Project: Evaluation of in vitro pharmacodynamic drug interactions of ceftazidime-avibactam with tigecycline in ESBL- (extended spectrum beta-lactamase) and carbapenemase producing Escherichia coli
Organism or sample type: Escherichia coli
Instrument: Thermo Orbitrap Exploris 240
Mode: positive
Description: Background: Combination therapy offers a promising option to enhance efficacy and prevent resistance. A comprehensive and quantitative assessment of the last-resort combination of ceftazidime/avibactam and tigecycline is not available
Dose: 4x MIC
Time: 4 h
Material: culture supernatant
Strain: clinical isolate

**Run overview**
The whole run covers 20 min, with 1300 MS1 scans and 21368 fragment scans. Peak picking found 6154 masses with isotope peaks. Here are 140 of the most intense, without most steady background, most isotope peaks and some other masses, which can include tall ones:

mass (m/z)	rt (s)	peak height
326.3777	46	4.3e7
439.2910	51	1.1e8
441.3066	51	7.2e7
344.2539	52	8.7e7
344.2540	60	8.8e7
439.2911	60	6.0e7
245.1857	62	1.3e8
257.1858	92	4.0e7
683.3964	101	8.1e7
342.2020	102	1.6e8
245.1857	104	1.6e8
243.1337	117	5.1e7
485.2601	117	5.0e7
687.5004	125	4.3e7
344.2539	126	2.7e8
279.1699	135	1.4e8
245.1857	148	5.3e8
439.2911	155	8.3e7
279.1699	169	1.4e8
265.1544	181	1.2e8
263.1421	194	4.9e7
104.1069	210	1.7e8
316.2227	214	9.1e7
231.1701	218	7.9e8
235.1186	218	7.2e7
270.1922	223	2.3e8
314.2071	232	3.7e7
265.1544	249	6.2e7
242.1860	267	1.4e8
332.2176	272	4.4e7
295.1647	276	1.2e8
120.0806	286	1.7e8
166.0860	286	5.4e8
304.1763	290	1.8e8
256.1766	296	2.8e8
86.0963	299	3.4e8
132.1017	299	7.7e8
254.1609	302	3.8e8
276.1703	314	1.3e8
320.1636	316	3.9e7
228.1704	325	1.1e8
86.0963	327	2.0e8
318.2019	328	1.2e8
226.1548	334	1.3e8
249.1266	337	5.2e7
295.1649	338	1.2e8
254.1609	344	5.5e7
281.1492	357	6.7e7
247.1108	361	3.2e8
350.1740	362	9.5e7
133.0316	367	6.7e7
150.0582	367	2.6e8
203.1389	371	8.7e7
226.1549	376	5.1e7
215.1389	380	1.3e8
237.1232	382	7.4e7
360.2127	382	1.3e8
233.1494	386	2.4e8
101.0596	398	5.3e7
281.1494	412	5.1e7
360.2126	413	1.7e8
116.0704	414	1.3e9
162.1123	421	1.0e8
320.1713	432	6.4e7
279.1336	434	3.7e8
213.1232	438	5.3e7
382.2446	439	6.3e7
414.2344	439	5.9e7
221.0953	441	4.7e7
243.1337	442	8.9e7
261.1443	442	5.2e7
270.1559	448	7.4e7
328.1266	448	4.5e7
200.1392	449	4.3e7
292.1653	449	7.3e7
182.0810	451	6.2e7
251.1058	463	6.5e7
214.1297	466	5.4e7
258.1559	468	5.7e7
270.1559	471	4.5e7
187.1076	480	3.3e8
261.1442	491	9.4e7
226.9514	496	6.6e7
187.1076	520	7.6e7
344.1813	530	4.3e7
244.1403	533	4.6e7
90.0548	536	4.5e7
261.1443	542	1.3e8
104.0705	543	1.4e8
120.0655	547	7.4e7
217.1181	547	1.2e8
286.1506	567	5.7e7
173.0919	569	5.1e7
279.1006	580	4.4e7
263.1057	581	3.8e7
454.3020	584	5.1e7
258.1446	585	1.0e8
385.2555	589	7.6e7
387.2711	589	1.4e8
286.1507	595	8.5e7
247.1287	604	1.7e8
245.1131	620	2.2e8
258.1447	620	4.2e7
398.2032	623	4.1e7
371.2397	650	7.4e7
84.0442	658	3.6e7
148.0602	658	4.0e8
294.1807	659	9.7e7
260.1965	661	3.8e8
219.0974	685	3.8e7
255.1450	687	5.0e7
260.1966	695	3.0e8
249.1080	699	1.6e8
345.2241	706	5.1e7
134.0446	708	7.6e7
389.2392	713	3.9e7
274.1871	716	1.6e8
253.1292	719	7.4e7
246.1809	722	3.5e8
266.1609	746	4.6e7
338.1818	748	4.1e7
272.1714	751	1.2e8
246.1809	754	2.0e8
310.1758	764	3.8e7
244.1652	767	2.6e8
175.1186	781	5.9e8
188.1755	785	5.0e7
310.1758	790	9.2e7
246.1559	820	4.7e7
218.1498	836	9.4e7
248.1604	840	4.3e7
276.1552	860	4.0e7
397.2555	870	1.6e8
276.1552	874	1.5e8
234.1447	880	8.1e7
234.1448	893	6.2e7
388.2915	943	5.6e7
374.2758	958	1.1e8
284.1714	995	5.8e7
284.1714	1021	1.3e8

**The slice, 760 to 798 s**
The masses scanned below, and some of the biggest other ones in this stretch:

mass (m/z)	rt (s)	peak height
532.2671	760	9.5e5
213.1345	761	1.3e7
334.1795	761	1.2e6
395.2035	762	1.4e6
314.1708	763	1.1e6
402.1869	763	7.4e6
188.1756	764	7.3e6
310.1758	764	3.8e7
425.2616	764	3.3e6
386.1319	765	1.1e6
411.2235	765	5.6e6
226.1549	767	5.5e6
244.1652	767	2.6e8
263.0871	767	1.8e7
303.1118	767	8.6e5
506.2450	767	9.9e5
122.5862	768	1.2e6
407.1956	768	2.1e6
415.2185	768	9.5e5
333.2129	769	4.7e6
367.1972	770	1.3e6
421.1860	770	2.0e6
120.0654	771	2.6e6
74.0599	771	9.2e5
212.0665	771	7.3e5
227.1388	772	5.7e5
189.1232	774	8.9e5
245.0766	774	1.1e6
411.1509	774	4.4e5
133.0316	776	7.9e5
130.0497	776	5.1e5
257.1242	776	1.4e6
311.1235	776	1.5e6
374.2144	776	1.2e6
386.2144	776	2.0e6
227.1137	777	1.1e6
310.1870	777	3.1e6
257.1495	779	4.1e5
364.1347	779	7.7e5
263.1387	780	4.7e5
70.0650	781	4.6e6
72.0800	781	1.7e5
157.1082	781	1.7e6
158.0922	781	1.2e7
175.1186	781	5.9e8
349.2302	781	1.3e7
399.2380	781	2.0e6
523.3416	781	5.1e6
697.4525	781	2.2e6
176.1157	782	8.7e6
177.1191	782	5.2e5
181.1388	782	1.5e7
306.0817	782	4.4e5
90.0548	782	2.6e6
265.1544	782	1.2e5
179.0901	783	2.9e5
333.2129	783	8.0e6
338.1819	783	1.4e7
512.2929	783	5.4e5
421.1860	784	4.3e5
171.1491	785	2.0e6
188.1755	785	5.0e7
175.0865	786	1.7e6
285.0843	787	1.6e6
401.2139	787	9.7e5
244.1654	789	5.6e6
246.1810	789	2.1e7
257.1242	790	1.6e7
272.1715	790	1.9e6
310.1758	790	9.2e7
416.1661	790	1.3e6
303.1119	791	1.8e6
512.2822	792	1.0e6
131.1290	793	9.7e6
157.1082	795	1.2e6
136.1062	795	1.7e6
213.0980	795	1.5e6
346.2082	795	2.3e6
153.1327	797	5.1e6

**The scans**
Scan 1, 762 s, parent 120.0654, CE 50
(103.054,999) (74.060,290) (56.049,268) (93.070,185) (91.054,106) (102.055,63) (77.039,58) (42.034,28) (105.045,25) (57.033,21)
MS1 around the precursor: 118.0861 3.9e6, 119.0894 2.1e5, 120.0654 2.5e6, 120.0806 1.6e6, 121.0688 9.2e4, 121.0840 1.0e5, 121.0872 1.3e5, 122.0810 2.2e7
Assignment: Composition C4H10NO3+; not identified further.

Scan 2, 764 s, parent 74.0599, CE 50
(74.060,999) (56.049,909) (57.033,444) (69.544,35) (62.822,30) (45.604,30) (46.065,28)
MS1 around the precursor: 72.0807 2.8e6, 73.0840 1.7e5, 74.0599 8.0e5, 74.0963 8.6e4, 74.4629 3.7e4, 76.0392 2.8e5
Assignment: Likely formula C3H7NO ([M+H]+, ion C3H8NO+).
Ranked candidates for C3H7NO [M+H]+:
39% Aminoacetone, CC(=O)CN
9% Propanamide, CCC(N)=O
3% 2-aminoprop-2-en-1-ol, C=C(N)CO
49% none of these
Assigned peaks:
m/z 56.049 C3H6N+
m/z 57.033 C3H5O+
m/z 74.060 precursor

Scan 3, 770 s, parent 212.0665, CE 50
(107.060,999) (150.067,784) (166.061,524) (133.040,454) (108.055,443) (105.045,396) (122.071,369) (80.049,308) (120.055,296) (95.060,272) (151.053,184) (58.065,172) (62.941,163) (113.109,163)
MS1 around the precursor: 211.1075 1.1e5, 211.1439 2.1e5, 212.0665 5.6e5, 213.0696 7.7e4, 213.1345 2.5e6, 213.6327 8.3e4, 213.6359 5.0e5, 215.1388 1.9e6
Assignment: Likely formula C8H9N3O4 ([M+H]+, ion C8H10N3O4+).
Ranked candidates for C8H9N3O4 [M+H]+:
23% O=C(O)C1Cc2[nH]cnc2C(C(=O)O)N1
3% O=C(O)C1Cc2nc[nH]c2CN1C(=O)O
74% none of these
Assigned peaks:
m/z 80.049 C5H6N+
m/z 95.060 C5H7N2+
m/z 105.045 C6H5N2+
m/z 107.060 C6H7N2+
m/z 108.055 C5H6N3+
m/z 120.055 C6H6N3+
m/z 122.071 C6H8N3+
m/z 133.040 C7H5N2O+
m/z 150.067 C7H8N3O+
m/z 166.061 C7H8N3O2+

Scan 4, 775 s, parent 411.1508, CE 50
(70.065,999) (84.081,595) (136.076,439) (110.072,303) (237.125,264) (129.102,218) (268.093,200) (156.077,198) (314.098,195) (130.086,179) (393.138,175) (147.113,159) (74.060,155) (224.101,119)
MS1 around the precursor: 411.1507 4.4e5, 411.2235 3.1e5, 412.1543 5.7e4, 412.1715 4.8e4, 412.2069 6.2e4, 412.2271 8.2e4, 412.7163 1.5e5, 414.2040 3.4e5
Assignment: Ranked ion formulas (unconfirmed): C17H23N4O8+, score 0.76. Top candidate: [M+H]+ of C17H22N4O8. If C17H23N4O8+: assigned product ions: 314.098 C12H16N3O7+, 268.093 C11H14N3O5+, 156.077 C6H10N3O2+, 147.113 C6H15N2O2+, 136.076 C8H10NO+, 130.086 C6H12NO2+, 129.102 C6H13N2O+, 110.072 C5H8N3+, 84.081 C5H10N+, 74.060 C3H8NO+, 70.065 C4H8N+.

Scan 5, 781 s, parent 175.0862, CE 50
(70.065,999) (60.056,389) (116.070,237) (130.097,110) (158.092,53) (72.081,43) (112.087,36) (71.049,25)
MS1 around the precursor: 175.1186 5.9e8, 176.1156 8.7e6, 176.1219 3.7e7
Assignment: No annotation. The spectrum may be mixed.

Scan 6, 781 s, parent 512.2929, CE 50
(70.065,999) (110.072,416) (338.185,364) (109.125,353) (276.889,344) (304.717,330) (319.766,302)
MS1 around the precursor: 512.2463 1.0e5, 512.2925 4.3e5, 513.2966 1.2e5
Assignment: Ion formula probably C21H38N9O6+. This scan alone may not settle the call.
Assigned peaks:
m/z 70.065 C4H8N+

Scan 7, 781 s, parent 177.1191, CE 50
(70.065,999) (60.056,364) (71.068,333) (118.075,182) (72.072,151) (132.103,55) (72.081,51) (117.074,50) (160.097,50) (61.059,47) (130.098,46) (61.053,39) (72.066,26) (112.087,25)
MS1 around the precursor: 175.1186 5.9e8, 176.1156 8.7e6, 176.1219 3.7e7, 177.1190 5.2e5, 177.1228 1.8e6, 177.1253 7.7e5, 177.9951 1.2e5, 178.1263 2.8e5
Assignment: Unassigned. The spectrum may be mixed.

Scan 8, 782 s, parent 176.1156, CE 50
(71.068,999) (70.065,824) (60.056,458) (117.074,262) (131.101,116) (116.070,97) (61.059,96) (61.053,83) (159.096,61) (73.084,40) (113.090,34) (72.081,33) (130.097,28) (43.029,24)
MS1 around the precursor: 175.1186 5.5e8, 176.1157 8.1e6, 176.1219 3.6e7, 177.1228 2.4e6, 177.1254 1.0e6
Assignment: Low-mass fragments fit 116.070 C5H10NO2+, 70.065 C4H8N+. The spectrum may be mixed.

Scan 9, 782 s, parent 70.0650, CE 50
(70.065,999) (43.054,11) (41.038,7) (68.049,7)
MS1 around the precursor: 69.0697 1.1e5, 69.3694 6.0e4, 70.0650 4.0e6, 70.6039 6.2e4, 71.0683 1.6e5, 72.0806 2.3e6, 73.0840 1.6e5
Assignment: Composition C4H8N+; not identified further.
Assigned peaks:
m/z 41.038 C3H5+
m/z 43.054 C3H7+
m/z 70.065 precursor

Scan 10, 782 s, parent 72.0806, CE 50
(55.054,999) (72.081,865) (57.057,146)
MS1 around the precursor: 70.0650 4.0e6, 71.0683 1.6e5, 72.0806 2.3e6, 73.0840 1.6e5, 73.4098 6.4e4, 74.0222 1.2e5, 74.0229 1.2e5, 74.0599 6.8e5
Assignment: Composition C4H10N+; not identified further. Possibly formed in the source.
Assigned peaks:
m/z 55.054 C4H7+
m/z 72.081 precursor

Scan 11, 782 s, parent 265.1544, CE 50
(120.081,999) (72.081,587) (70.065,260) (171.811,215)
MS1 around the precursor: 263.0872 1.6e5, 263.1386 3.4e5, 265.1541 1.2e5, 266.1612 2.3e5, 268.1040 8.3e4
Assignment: Likely formula C14H20N2O3 ([M+H]+, ion C14H21N2O3+). Class: Carboxylic acids and derivatives.
Ranked candidates for C14H20N2O3 [M+H]+:
27% Phenylalanylvaline, CC(C)C(NC(=O)C(N)Cc1ccccc1)C(=O)O
11% Valylphenylalanine, CC(C)C(N)C(=O)NC(Cc1ccccc1)C(=O)O
62% none of these
Assigned peaks:
m/z 70.065 C4H8N+
m/z 72.081 C4H10N+
m/z 120.081 C8H10N+

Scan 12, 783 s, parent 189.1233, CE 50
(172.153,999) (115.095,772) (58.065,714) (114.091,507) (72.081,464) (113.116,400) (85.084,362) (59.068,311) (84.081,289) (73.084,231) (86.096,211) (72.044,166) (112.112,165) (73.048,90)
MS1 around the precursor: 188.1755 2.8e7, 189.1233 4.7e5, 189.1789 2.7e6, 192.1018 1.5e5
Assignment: Ion formula probably C8H17N2O3+. The spectrum may be mixed.

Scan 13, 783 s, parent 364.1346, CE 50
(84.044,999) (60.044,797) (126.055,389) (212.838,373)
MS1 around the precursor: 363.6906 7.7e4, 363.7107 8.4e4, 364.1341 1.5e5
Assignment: Tentatively Glu-Glu-Ser, NC(CCC(=O)O)C(=O)NC(CCC(=O)O)C(=O)NC(CO)C(=O)O or a related isomer (C13H21N3O9, [M+H]+). The spectrum may be mixed.
Assigned peaks:
m/z 60.044 C2H6NO+
m/z 84.044 C4H6NO+
m/z 126.055 C6H8NO2+

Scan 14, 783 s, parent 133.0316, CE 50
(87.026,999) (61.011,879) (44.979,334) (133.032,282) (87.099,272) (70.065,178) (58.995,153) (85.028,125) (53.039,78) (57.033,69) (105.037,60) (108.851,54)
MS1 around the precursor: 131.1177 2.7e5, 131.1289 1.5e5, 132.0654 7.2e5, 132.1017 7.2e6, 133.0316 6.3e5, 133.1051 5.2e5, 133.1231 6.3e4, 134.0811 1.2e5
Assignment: Mass differences fit CH2O2 to 87.026, CH4S to 85.028. Low-mass fragments fit 85.028 C4H5O2+, 57.033 C3H5O+, 53.039 C4H5+.

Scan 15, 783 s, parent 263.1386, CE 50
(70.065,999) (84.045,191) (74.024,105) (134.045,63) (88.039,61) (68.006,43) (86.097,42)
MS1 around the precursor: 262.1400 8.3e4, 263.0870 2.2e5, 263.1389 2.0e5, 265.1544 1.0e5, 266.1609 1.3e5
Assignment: Tentatively Prolylyphenylalanine, O=C(O)C(Cc1ccccc1)NC(=O)C1CCCN1 or a related isomer (C14H18N2O3, [M+H]+). The spectrum may be mixed.
Ranked candidates for C14H18N2O3 [M+H]+:
39% Prolylyphenylalanine, O=C(O)C(Cc1ccccc1)NC(=O)C1CCCN1
61% none of these
Assigned peaks:
m/z 70.065 C4H8N+
m/z 74.024 C2H4NO2+
m/z 84.045 C4H6NO+
m/z 86.097 C5H12N+
m/z 88.039 C3H6NO2+

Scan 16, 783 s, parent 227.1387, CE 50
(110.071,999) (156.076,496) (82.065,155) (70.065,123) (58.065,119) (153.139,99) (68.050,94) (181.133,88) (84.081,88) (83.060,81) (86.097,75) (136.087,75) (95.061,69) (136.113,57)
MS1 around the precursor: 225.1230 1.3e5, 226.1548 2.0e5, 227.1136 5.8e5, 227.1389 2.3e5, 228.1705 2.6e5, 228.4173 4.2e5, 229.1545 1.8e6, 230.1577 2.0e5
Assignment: Likely formula C11H18N2O3 ([M+H]+, ion C11H19N2O3+). Much of the strong signal is not assigned to this ion. The spectrum may be mixed.

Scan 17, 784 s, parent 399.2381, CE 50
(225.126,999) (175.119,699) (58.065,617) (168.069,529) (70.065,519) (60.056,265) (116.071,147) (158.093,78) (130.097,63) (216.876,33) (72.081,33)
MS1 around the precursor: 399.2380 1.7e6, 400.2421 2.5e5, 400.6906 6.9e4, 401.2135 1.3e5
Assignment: Low-mass fragments fit 158.093 C6H12N3O2+, 130.097 C5H12N3O+, 116.071 C5H10NO2+, 70.065 C4H8N+, 58.065 C3H8N+.

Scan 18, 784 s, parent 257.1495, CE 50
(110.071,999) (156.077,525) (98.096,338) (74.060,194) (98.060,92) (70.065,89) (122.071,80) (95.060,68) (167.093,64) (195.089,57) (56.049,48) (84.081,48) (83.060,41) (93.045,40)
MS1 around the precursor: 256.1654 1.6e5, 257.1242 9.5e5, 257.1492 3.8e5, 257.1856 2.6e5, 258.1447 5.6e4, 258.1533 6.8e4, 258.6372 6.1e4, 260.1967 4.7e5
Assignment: Composition C12H21N2O4+; not identified further. This scan alone may not settle the call. The spectrum may be mixed.

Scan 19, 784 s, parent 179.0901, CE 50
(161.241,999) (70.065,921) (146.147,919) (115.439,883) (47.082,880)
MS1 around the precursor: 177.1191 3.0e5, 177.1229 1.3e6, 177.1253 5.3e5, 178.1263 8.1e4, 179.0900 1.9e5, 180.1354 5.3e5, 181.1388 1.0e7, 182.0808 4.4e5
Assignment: Composition C6H12N4NaO+; not identified further. This ion alone may not settle the call. Much of the strong signal is not assigned to this ion.

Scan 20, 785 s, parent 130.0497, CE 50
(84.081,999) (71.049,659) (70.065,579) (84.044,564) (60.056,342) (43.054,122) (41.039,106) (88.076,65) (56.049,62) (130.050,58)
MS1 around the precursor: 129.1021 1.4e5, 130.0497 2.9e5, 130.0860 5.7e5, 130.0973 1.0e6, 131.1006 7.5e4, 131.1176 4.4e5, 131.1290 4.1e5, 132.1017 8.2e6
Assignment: Composition C5H8NO3+; not identified further. Class: Carboxylic acids and derivatives. The spectrum may be mixed.
Ranked candidates:
41% Pyroglutamic acid, O=C1CCC(C(=O)O)N1 as [M+H]+
13% glutamic acid, NC(CCC(=O)O)C(=O)O as [M+H-H2O]+
5% 4-Oxoproline, O=C1CNC(C(=O)O)C1 as [M+H]+
41% none of these
Assigned peaks:
m/z 41.039 C3H5+
m/z 43.054 C3H7+
m/z 56.049 C3H6N+
m/z 71.049 C4H7O+
m/z 84.044 C4H6NO+
m/z 130.050 precursor

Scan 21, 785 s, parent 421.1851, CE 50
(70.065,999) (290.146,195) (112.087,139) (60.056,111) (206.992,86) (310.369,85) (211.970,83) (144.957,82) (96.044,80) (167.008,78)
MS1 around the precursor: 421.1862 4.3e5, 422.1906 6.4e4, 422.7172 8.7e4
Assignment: Likely formula C15H28N6O6S ([M+H]+, ion C15H29N6O6S+). Class: Polypeptides.
Ranked candidates for C15H28N6O6S [M+H]+:
25% Arg-Asp-Met, CSCCC(NC(=O)C(CC(=O)O)NC(=O)C(N)CCCN=C(N)N)C(=O)O
75% none of these
Assigned peaks:
m/z 70.065 C4H8N+
m/z 96.044 C5H6NO+
m/z 112.087 C5H10N3+
m/z 290.146 C10H20N5O5+

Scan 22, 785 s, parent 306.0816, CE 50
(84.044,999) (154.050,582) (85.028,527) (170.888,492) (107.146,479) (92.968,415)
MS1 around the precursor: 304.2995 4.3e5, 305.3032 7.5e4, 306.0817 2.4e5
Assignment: Likely formula C11H15NO9 ([M+H]+, ion C11H16NO9+). This scan alone may not settle the call.
Assigned peaks:
m/z 84.044 C4H6NO+
m/z 85.028 C4H5O2+
m/z 154.050 C7H8NO3+

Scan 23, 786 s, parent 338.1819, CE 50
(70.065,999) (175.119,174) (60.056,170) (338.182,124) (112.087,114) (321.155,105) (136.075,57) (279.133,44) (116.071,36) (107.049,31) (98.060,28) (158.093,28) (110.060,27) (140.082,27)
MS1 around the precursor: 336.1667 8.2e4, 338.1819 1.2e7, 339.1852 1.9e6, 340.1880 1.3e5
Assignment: Tentatively Arginyltyrosine, N=C(N)NCCCC(N)C(=O)NC(Cc1ccc(O)cc1)C(=O)O or a related isomer (C15H23N5O4, [M+H]+). Class: Carboxylic acids and derivatives.
Ranked candidates for C15H23N5O4 [M+H]+:
18% Arginyltyrosine, N=C(N)NCCCC(N)C(=O)NC(Cc1ccc(O)cc1)C(=O)O
10% Kyotorphin, N=C(N)NCCCC(NC(=O)C(N)Cc1ccc(O)cc1)C(=O)O
72% none of these
Assigned peaks:
m/z 70.065 C4H8N+
m/z 112.087 C5H10N3+
m/z 136.075 C8H10NO+
m/z 175.119 C6H15N4O2+
m/z 321.155 C15H21N4O4+
m/z 338.182 precursor

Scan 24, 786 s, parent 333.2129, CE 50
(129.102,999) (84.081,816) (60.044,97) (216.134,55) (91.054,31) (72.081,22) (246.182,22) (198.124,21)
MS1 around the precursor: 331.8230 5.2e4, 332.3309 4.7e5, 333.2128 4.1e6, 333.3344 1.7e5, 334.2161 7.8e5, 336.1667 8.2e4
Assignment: Tentatively Ser-Lys-Val, CC(C)C(NC(=O)C(CCCCN)NC(=O)C(N)CO)C(=O)O or a related isomer (C14H28N4O5, [M+H]+). Class: Polypeptides.
Assigned peaks:
m/z 60.044 C2H6NO+
m/z 84.081 C5H10N+
m/z 129.102 C6H13N2O+
m/z 216.134 C9H18N3O3+

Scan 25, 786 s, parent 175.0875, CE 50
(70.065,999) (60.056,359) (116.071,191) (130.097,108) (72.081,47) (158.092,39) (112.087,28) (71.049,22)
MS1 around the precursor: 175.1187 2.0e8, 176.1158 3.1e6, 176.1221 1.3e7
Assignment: Unknown. The spectrum may be mixed.

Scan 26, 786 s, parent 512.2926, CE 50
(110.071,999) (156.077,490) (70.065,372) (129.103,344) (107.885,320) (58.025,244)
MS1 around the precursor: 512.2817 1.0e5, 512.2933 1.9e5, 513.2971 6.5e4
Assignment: Ion formula probably C21H38N9O6+.
Assigned peaks:
m/z 70.065 C4H8N+
m/z 110.071 C5H8N3+
m/z 129.103 C6H13N2O+
m/z 156.077 C6H10N3O2+

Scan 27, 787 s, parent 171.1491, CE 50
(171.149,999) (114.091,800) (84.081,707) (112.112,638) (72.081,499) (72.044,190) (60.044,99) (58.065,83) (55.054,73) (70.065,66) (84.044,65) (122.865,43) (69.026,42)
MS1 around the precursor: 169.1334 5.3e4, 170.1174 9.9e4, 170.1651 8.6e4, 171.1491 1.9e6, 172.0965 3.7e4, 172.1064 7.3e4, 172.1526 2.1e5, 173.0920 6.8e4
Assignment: Ion formula probably C9H19N2O+.
Assigned peaks:
m/z 55.054 C4H7+
m/z 58.065 C3H8N+
m/z 60.044 C2H6NO+
m/z 70.065 C4H8N+
m/z 72.044 C3H6NO+
m/z 72.081 C4H10N+
m/z 84.044 C4H6NO+
m/z 84.081 C5H10N+
m/z 112.112 C7H14N+
m/z 114.091 C6H12NO+
m/z 171.149 precursor

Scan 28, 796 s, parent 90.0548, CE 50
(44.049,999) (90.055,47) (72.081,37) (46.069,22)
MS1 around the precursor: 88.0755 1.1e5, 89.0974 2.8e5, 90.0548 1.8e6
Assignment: Composition C3H8NO2+; not identified further.
Ranked candidates for C3H7NO2 [M+H]+:
5% Alanine, CC(N)C(=O)O
5% Sarcosine, CNCC(=O)O
5% beta-Alanine, NCCC(=O)O
85% none of these
Assigned peaks:
m/z 44.049 C2H6N+
m/z 90.055 precursor

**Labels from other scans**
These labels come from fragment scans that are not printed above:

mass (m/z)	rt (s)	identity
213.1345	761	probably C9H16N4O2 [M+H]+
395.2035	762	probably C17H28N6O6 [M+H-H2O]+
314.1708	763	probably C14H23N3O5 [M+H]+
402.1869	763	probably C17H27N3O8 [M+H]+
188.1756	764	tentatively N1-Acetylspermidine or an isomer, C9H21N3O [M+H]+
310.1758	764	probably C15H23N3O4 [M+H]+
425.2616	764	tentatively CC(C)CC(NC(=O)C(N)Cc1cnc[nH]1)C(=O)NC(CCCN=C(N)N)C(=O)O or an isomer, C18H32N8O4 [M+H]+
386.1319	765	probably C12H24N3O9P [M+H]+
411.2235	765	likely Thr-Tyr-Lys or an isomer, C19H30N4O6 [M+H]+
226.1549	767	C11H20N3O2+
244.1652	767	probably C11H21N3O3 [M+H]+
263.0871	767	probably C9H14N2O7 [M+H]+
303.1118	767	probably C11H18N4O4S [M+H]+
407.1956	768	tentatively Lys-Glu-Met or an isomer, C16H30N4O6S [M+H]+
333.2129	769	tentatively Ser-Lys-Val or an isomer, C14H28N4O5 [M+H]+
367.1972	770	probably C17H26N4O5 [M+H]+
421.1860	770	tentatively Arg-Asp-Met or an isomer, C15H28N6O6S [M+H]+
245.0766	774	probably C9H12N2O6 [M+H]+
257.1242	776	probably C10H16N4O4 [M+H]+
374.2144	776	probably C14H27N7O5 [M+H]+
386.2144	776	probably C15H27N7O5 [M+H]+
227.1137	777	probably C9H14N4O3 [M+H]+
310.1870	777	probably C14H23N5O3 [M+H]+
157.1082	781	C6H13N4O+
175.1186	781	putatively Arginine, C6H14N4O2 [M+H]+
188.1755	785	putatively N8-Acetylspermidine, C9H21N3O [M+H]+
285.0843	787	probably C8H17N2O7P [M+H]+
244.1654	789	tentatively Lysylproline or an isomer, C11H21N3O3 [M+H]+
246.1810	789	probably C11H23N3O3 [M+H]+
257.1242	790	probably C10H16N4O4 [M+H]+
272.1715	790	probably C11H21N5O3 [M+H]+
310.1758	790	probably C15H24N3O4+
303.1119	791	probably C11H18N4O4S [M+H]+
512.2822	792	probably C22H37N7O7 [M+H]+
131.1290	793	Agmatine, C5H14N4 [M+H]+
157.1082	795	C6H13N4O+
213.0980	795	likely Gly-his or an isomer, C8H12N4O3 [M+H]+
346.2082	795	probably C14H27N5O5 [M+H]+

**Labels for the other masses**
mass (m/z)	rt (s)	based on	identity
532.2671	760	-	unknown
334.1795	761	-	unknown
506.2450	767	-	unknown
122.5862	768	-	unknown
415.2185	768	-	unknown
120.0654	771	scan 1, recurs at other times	probably C4H10NO3+ (perhaps background, or a peak's tail)
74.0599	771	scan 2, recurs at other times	probably C3H7NO [M+H]+ (perhaps background, or a peak's tail)
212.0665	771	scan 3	probably C8H9N3O4 [M+H]+
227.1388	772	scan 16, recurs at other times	probably C11H18N2O3 [M+H]+ (the spectrum may be mixed) (perhaps background, or a peak's tail)
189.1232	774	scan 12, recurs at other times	tentatively C8H17N2O3+ (the spectrum may be mixed) (perhaps background, or a peak's tail)
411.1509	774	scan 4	unknown
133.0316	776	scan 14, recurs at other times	unknown (perhaps background, or a peak's tail)
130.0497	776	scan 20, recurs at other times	C5H8NO3+ (the spectrum may be mixed) (perhaps background, or a peak's tail)
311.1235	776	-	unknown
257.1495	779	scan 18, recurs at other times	probably C12H21N2O4+ (the spectrum may be mixed) (perhaps background, or a peak's tail)
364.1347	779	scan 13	tentatively Glu-Glu-Ser or an isomer, C13H21N3O9 [M+H]+ (the spectrum may be mixed)
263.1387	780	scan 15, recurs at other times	tentatively Prolylyphenylalanine or an isomer, C14H18N2O3 [M+H]+ (the spectrum may be mixed) (perhaps background, or a peak's tail)
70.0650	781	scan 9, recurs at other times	C4H8N+ (perhaps background, or a peak's tail)
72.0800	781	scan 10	C4H10N+
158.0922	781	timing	probably [M+H-NH3]+ of the molecule that gives 175.1186 (putatively Arginine)
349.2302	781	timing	probably [2M+H]+ of the molecule that gives 175.1186 (putatively Arginine)
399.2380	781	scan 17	unknown
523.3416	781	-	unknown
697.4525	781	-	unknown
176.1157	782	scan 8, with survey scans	probably an isotope peak of 175.1186
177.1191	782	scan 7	unknown
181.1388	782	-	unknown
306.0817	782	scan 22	probably C11H15NO9 [M+H]+
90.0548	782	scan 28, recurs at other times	C3H8NO2+ (perhaps background, or a peak's tail)
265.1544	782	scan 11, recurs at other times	probably C14H20N2O3 [M+H]+ (perhaps background, or a peak's tail)
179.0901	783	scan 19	probably C6H12N4NaO+ (the spectrum may be mixed)
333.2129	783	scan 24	tentatively Ser-Lys-Val or an isomer, C14H28N4O5 [M+H]+
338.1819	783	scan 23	tentatively Arginyltyrosine or an isomer, C15H23N5O4 [M+H]+
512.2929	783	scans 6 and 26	tentatively C21H38N9O6+
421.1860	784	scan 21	probably C15H28N6O6S [M+H]+
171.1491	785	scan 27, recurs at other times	tentatively C9H19N2O+ (perhaps background, or a peak's tail)
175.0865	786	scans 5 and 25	unknown
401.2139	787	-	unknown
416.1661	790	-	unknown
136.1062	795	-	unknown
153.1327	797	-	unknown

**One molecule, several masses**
- At 781 s, 3 masses probably come from one molecule, putatively Arginine (C6H14N4O2): 175.1186 [M+H]+, 349.2302 [2M+H]+ and 158.0922 [M+H-NH3]+.